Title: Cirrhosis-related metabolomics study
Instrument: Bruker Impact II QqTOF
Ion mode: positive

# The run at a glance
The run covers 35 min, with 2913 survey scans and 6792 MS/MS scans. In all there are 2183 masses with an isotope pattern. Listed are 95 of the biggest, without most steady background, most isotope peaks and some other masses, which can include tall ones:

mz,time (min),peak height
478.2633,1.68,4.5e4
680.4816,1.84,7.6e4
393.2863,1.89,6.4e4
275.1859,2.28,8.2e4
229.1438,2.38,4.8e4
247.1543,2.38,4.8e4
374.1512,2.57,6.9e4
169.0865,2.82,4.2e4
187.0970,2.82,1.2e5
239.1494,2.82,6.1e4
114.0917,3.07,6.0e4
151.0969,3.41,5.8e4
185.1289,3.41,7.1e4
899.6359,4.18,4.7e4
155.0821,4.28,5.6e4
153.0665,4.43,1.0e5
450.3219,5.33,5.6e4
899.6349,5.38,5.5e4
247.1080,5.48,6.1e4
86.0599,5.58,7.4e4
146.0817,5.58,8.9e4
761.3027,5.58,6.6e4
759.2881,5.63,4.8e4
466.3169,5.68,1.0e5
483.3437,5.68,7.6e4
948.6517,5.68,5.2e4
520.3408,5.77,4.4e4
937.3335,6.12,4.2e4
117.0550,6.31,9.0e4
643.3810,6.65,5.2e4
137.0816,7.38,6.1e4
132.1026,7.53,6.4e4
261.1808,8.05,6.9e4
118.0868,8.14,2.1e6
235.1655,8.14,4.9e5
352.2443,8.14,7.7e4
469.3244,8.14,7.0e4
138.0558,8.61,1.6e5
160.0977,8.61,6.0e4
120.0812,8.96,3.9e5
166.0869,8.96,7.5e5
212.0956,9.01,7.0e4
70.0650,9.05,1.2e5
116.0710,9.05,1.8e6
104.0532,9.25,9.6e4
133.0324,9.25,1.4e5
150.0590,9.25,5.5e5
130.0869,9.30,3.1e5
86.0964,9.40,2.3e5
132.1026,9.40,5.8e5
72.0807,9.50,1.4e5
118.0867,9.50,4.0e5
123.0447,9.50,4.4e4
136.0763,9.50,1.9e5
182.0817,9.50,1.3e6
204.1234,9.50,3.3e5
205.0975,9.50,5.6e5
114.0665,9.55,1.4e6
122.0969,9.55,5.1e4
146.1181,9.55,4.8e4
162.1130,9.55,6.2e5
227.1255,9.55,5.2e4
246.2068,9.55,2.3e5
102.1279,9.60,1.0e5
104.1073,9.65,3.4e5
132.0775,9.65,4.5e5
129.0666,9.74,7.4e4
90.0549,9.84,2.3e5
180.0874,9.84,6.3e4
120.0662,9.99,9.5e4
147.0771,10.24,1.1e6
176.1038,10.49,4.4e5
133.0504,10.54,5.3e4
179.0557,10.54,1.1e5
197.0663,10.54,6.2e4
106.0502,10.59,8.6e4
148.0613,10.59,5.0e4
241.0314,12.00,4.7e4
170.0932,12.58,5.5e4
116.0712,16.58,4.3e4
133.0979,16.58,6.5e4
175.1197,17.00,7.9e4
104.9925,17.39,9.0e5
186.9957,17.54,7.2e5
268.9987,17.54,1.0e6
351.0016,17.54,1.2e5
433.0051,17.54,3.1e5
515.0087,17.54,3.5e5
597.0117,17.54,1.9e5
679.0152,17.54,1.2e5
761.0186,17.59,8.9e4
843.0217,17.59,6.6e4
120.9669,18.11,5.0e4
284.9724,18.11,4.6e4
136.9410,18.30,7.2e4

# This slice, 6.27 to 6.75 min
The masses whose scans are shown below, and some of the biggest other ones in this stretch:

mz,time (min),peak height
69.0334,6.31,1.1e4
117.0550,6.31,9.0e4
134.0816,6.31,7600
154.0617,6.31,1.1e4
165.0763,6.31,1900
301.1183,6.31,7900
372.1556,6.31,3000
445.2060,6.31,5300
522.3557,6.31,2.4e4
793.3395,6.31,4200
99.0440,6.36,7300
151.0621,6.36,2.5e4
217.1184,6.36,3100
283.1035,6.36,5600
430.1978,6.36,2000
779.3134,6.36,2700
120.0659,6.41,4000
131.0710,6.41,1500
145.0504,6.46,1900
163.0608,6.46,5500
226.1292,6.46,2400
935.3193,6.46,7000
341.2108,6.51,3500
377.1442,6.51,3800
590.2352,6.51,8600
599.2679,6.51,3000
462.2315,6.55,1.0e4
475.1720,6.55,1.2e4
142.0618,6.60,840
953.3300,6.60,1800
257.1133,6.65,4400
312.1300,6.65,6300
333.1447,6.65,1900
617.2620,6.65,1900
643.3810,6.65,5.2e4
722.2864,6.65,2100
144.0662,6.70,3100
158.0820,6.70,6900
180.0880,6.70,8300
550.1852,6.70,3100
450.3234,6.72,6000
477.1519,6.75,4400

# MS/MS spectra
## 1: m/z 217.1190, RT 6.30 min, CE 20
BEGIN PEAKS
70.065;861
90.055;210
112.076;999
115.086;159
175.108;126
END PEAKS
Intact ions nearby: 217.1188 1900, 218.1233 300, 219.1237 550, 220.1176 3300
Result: Best structure, with high confidence: 2,5-Bis(acetylamino)pentanoic acid, CC(=O)NCCCC(NC(C)=O)C(=O)O (C9H16N2O4, [M+H]+). Likely class: Carboxylic acids and derivatives.
Chance of each structure for C9H16N2O4 [M+H]+:
- 2,5-Bis(acetylamino)pentanoic acid, CC(=O)NCCCC(NC(C)=O)C(=O)O (0.95)
- none of these (0.05)
Assigned peaks:
- 175.108 C7H15N2O3+
- 115.086 C5H11N2O+
- 112.076 C6H10NO+
- 90.055 C3H8NO2+
- 70.065 C4H8N+

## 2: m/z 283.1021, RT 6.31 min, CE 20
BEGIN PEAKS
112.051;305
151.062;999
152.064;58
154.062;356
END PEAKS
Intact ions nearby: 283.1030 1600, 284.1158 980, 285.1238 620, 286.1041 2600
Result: Likely formula C11H14N4O5 ([M+H]+, ion C11H15N4O5+).
Chance of each structure for C11H14N4O5 [M+H]+:
- 6-O-methylinosine, COc1ncnc2c1ncn2C1OC(CO)C(O)C1O (0.10)
- 1-Methylinosine, Cn1cnc2c(ncn2C2OC(CO)C(O)C2O)c1=O (0.09)
- none of these (0.81)
Assigned peaks:
- 154.062 C6H8N3O2+
- 151.062 C6H7N4O+
- 112.051 C4H6N3O+

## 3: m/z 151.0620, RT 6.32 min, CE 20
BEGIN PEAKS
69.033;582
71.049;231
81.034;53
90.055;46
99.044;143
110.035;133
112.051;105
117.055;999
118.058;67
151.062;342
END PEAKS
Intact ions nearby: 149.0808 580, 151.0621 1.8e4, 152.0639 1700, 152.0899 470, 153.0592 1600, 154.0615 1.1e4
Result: Tentative composition C6H7N4O+. This spectrum alone may not be enough to confirm it.

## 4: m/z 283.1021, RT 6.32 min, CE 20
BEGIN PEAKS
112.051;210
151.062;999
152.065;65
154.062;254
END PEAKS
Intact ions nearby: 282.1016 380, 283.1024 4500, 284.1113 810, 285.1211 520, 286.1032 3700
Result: Likely formula C11H14N4O5 ([M+H]+, ion C11H15N4O5+).
Chance of each structure for C11H14N4O5 [M+H]+:
- 6-O-methylinosine, COc1ncnc2c1ncn2C1OC(CO)C(O)C1O (0.10)
- 1-Methylinosine, Cn1cnc2c(ncn2C2OC(CO)C(O)C2O)c1=O (0.09)
- none of these (0.81)
Assigned peaks:
- 154.062 C6H8N3O2+
- 151.062 C6H7N4O+
- 112.051 C4H6N3O+

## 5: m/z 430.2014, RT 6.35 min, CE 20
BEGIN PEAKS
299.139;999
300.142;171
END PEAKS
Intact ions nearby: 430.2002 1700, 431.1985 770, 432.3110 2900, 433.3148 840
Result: Tentative formulas, best first: C20H33NO7P+ 0.18; C19H32N3O6S+ 0.11. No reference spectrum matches.

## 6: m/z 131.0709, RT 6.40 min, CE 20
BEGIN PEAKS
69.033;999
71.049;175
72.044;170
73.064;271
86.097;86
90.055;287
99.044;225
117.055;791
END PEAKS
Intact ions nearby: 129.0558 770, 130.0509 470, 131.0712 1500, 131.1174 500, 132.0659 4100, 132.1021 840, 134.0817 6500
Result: Likely formula C6H10O3 ([M+H]+, ion C6H11O3+).
Chance of each structure for C6H10O3 [M+H]+:
- (Hydroxyethyl)methacrylate, C=C(C)C(=O)OCCO (0.49)
- methoxymethyl 2-methylprop-2-enoate, C=C(C)C(=O)OCOC (0.06)
- methoxymethyl but-2-enoate, CC=CC(=O)OCOC (0.03)
- none of these (0.42)
Assigned peaks:
- 117.055 C5H9O3+
- 99.044 C5H7O2+
- 73.064 C4H9O+
- 71.049 C4H7O+
- 69.033 C4H5O+

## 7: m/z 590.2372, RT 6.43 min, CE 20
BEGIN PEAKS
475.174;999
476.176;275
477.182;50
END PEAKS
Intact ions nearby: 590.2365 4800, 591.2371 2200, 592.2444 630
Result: Tentative formulas, best first: C26H41NO12P+ 0.19. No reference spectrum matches.

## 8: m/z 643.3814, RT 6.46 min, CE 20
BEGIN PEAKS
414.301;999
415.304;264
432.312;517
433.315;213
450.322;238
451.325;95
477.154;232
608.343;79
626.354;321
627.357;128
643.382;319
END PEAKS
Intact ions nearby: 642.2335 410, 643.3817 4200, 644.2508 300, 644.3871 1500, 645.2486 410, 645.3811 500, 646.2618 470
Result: Likely formula C32H51NO11 ([M+NH4]+, ion C32H55N2O11+). Likely class: Steroids and steroid derivatives.
Chance of each structure for C32H51NO11 [M+NH4]+:
- Glycochenodeoxycholic acid 3-glucuronide, CC(CCC(=O)NCC(=O)O)C1CCC2C3C(O)CC4CC(OC5OC(C(=O)O)C(O)C(O)C5O)CCC4(C)C3CCC12C (0.50)
- CC(CCC(=O)NCC(=O)O)C1CCC2C3CCC4CC(OC5OC(C(=O)O)C(O)C(O)C5O)CCC4(C)C3CC(O)C12C (in silico) (0.03)
- none of these (0.47)
Assigned peaks:
- 643.382 C32H55N2O11+ (precursor)
- 626.354 C32H52NO11+
- 608.343 C32H50NO10+
- 450.322 C26H44NO5+
- 432.312 C26H42NO4+
- 414.301 C26H40NO3+

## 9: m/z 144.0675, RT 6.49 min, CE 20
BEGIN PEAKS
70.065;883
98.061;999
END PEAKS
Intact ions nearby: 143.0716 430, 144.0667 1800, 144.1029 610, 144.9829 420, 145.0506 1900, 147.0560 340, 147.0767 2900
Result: Likely formula C6H9NO3 ([M+H]+, ion C6H10NO3+).
Chance of each structure:
- 2-Amino-3-methylpentanedioic acid, CC(CC(=O)O)C(N)C(=O)O as [M+H-H2O]+ (0.05)
- 5-hydroxy-1,2,3,6-tetrahydropyridine-6-carboxylic acid, O=C(O)C1NCCC=C1O as [M+H]+ (0.04)
- O=C1CCCC(C(=O)O)N1 as [M+H]+ (0.03)
- 5-methyl-4-oxopyrrolidine-2-carboxylic acid, CC1NC(C(=O)O)CC1=O as [M+H]+ (0.03)
- none of these (0.85)
Assigned peaks:
- 98.061 C5H8NO+
- 70.065 C4H8N+

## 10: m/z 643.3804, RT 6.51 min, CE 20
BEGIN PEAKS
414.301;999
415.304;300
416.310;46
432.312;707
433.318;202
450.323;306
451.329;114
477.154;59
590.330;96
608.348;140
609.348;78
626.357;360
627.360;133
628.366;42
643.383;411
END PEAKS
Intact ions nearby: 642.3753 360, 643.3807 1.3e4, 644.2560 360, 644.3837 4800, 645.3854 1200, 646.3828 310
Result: Likely formula C32H51NO11 ([M+NH4]+, ion C32H55N2O11+). Likely class: Steroids and steroid derivatives.
Chance of each structure for C32H51NO11 [M+NH4]+:
- Glycochenodeoxycholic acid 3-glucuronide, CC(CCC(=O)NCC(=O)O)C1CCC2C3C(O)CC4CC(OC5OC(C(=O)O)C(O)C(O)C5O)CCC4(C)C3CCC12C (0.50)
- CC(CCC(=O)NCC(=O)O)C1CCC2C3CCC4CC(OC5OC(C(=O)O)C(O)C(O)C5O)CCC4(C)C3CC(O)C12C (in silico) (0.03)
- none of these (0.47)
Assigned peaks:
- 643.383 C32H55N2O11+ (precursor)
- 626.357 C32H52NO11+
- 608.348 C32H50NO10+
- 590.330 C32H48NO9+
- 450.323 C26H44NO5+
- 432.312 C26H42NO4+
- 414.301 C26H40NO3+

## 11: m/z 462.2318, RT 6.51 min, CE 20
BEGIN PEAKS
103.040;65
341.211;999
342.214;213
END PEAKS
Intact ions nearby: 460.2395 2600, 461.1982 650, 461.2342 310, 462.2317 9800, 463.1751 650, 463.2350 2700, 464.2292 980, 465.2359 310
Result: By mass alone: 103.040 C4H7O3+. Tentative formulas, best first: C25H36NO5S+ 0.38. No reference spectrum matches.

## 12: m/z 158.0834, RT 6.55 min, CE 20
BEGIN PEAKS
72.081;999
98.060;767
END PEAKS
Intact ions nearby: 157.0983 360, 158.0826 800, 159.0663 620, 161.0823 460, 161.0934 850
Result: Likely formula C7H11NO3 ([M+H]+, ion C7H12NO3+).
Assigned peaks:
- 98.060 C5H8NO+
- 72.081 C4H10N+

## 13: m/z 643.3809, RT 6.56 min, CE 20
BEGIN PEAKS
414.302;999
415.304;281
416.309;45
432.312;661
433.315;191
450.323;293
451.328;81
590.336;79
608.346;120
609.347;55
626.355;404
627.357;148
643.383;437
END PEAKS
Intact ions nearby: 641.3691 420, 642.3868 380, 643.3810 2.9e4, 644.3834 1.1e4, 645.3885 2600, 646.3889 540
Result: Likely formula C32H51NO11 ([M+NH4]+, ion C32H55N2O11+). Likely class: Steroids and steroid derivatives.
Chance of each structure for C32H51NO11 [M+NH4]+:
- Glycochenodeoxycholic acid 3-glucuronide, CC(CCC(=O)NCC(=O)O)C1CCC2C3C(O)CC4CC(OC5OC(C(=O)O)C(O)C(O)C5O)CCC4(C)C3CCC12C (0.50)
- CC(CCC(=O)NCC(=O)O)C1CCC2C3CCC4CC(OC5OC(C(=O)O)C(O)C(O)C5O)CCC4(C)C3CC(O)C12C (in silico) (0.03)
- none of these (0.47)
Assigned peaks:
- 643.383 C32H55N2O11+ (precursor)
- 626.355 C32H52NO11+
- 608.346 C32H50NO10+
- 590.336 C32H48NO9+
- 450.323 C26H44NO5+
- 432.312 C26H42NO4+
- 414.302 C26H40NO3+

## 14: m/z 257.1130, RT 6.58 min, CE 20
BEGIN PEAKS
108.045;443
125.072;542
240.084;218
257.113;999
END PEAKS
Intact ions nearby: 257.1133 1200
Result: Likely formula C11H16N2O5 ([M+H]+, ion C11H17N2O5+). Likely class: Organooxygen compounds.
Chance of each structure for C11H16N2O5 [M+H]+:
- 1-(beta-Ribofuranosyl)-1,4-dihydronicotinamide, NC(=O)C1=CN(C2OC(CO)C(O)C2O)C=CC1 (0.47)
- O=C(NC1OC(CO)C(O)C1O)C1C=CC=NC1 (0.03)
- none of these (0.50)
Assigned peaks:
- 257.113 C11H17N2O5+ (precursor)
- 125.072 C6H9N2O+
- 108.045 C6H6NO+

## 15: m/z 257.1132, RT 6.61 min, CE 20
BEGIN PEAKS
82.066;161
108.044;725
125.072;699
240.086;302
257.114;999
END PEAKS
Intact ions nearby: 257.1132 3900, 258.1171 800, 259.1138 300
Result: Likely formula C11H16N2O5 ([M+H]+, ion C11H17N2O5+). Likely class: Organooxygen compounds.
Chance of each structure for C11H16N2O5 [M+H]+:
- 1-(beta-Ribofuranosyl)-1,4-dihydronicotinamide, NC(=O)C1=CN(C2OC(CO)C(O)C2O)C=CC1 (0.47)
- O=C(NC1OC(CO)C(O)C1O)C1C=CC=NC1 (0.03)
- none of these (0.50)
Assigned peaks:
- 257.114 C11H17N2O5+ (precursor)
- 240.086 C11H14NO5+
- 125.072 C6H9N2O+
- 108.044 C6H6NO+
- 82.066 C5H8N+

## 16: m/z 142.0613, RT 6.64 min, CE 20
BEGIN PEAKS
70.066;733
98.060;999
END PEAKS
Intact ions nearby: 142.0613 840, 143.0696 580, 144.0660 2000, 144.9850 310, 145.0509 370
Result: Tentative composition C5H8N3O2+. This scan alone may not settle the call.

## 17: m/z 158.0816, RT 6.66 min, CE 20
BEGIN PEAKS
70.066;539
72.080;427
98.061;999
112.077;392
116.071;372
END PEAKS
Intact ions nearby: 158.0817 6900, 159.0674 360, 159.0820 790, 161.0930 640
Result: Likely formula C7H11NO3 ([M+H]+, ion C7H12NO3+).
Chance of each structure for C7H11NO3 [M+H]+:
- 1-acetylpyrrolidine-3-carboxylic acid, CC(=O)N1CCC(C(=O)O)C1 (0.33)
- N-acetylproline, CC(=O)N1CCCC1C(=O)O (0.06)
- acetyl 3-iminopentanoate, CCC(=N)CC(=O)OC(C)=O (0.03)
- none of these (0.58)
Assigned peaks:
- 116.071 C5H10NO2+
- 112.077 C6H10NO+
- 98.061 C5H8NO+
- 72.080 C4H10N+
- 70.066 C4H8N+

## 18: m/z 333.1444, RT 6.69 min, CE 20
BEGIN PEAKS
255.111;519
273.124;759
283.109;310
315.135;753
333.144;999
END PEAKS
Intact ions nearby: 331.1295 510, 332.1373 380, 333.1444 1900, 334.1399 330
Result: Tentative composition C17H21N2O5+.
Chance of each structure for C17H20N2O5 [M+H]+:
- COC(=O)C1C(c2ccc(OC)cc2)c2c([nH][nH]c2=O)CC1(C)O (0.09)
- COC(=O)C1C(c2cccc(OC)c2)c2c([nH][nH]c2=O)CC1(C)O (0.04)
- none of these (0.87)
Assigned peaks:
- 333.144 C17H21N2O5+ (precursor)
- 315.135 C17H19N2O4+
- 283.109 C16H15N2O3+
- 273.124 C15H17N2O3+

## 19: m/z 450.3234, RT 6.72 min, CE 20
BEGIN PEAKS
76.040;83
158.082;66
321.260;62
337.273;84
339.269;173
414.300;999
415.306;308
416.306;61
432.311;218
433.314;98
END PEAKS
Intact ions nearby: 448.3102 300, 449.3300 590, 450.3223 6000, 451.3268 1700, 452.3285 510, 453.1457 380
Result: Level 2: Glycoursodeoxycholic acid | C26H43NO5 | [M+H]+ | CC(CCC(=O)NCC(=O)O)C1CCC2C3C(O)CC4CC(O)CCC4(C)C3CCC12C Ambiguous: Glycohyodeoxycholic acid (CC(CCC(=O)NCC(=O)O)C1CCC2C3CC(O)C4CC(O)CCC4(C)C3CCC12C) fits too.
Assigned peaks:
- 432.311 C26H42NO4+
- 414.300 C26H40NO3+
- 339.269 C24H35O+
- 321.260 C24H33+
- 158.082 C7H12NO3+
- 76.040 C2H6NO2+

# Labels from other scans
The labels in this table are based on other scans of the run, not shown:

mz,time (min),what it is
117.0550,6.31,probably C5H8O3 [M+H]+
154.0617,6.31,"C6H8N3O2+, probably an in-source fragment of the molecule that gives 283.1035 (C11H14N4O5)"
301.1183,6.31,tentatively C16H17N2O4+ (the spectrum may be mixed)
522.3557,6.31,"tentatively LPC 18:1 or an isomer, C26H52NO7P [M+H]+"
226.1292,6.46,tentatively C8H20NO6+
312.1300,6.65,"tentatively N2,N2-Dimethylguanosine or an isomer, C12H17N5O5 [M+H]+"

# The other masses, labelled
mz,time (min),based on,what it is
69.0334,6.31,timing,probably an in-source fragment of the molecule that gives 151.0621 (tentatively C6H7N4O+)
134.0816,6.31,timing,probably [M+NH4]+ of the molecule that gives 117.0550 (C5H8O3)
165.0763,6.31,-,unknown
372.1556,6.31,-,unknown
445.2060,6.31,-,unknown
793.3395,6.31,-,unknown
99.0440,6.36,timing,probably [M+H-H2O]+ of the molecule that gives 117.0550 (C5H8O3)
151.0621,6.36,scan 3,tentatively C6H7N4O+
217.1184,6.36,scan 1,"2,5-Bis(acetylamino)pentanoic acid, C9H16N2O4 [M+H]+"
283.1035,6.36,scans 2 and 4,probably C11H14N4O5 [M+H]+
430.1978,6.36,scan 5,unknown
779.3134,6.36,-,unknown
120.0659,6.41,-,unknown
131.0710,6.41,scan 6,probably C6H10O3 [M+H]+
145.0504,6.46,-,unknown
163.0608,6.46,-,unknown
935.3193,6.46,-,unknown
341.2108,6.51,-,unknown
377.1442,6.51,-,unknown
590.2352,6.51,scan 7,unknown
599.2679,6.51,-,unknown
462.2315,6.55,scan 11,unknown
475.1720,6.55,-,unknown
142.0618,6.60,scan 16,tentatively C5H8N3O2+
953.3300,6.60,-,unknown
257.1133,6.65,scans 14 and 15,probably C11H16N2O5 [M+H]+
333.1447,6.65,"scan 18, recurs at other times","tentatively C17H21N2O5+ (perhaps background, or a peak's tail)"
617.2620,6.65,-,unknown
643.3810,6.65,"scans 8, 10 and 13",probably C32H51NO11 [M+NH4]+
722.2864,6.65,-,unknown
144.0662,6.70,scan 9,probably C6H9NO3 [M+H]+
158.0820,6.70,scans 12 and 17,probably C7H11NO3 [M+H]+
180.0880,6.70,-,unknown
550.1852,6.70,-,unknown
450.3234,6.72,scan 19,"putatively Glycoursodeoxycholic acid or an isomer, C26H43NO5 [M+H]+"
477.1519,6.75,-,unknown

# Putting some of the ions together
- At 6.31 min, 3 masses probably come from one molecule, C5H8O3: 117.0550 [M+H]+, 134.0816 [M+NH4]+ and 99.0440 [M+H-H2O]+.
- At 6.36 min, 2 masses probably come from one molecule, C11H14N4O5: 283.1035 [M+H]+ and 154.0617 fragment.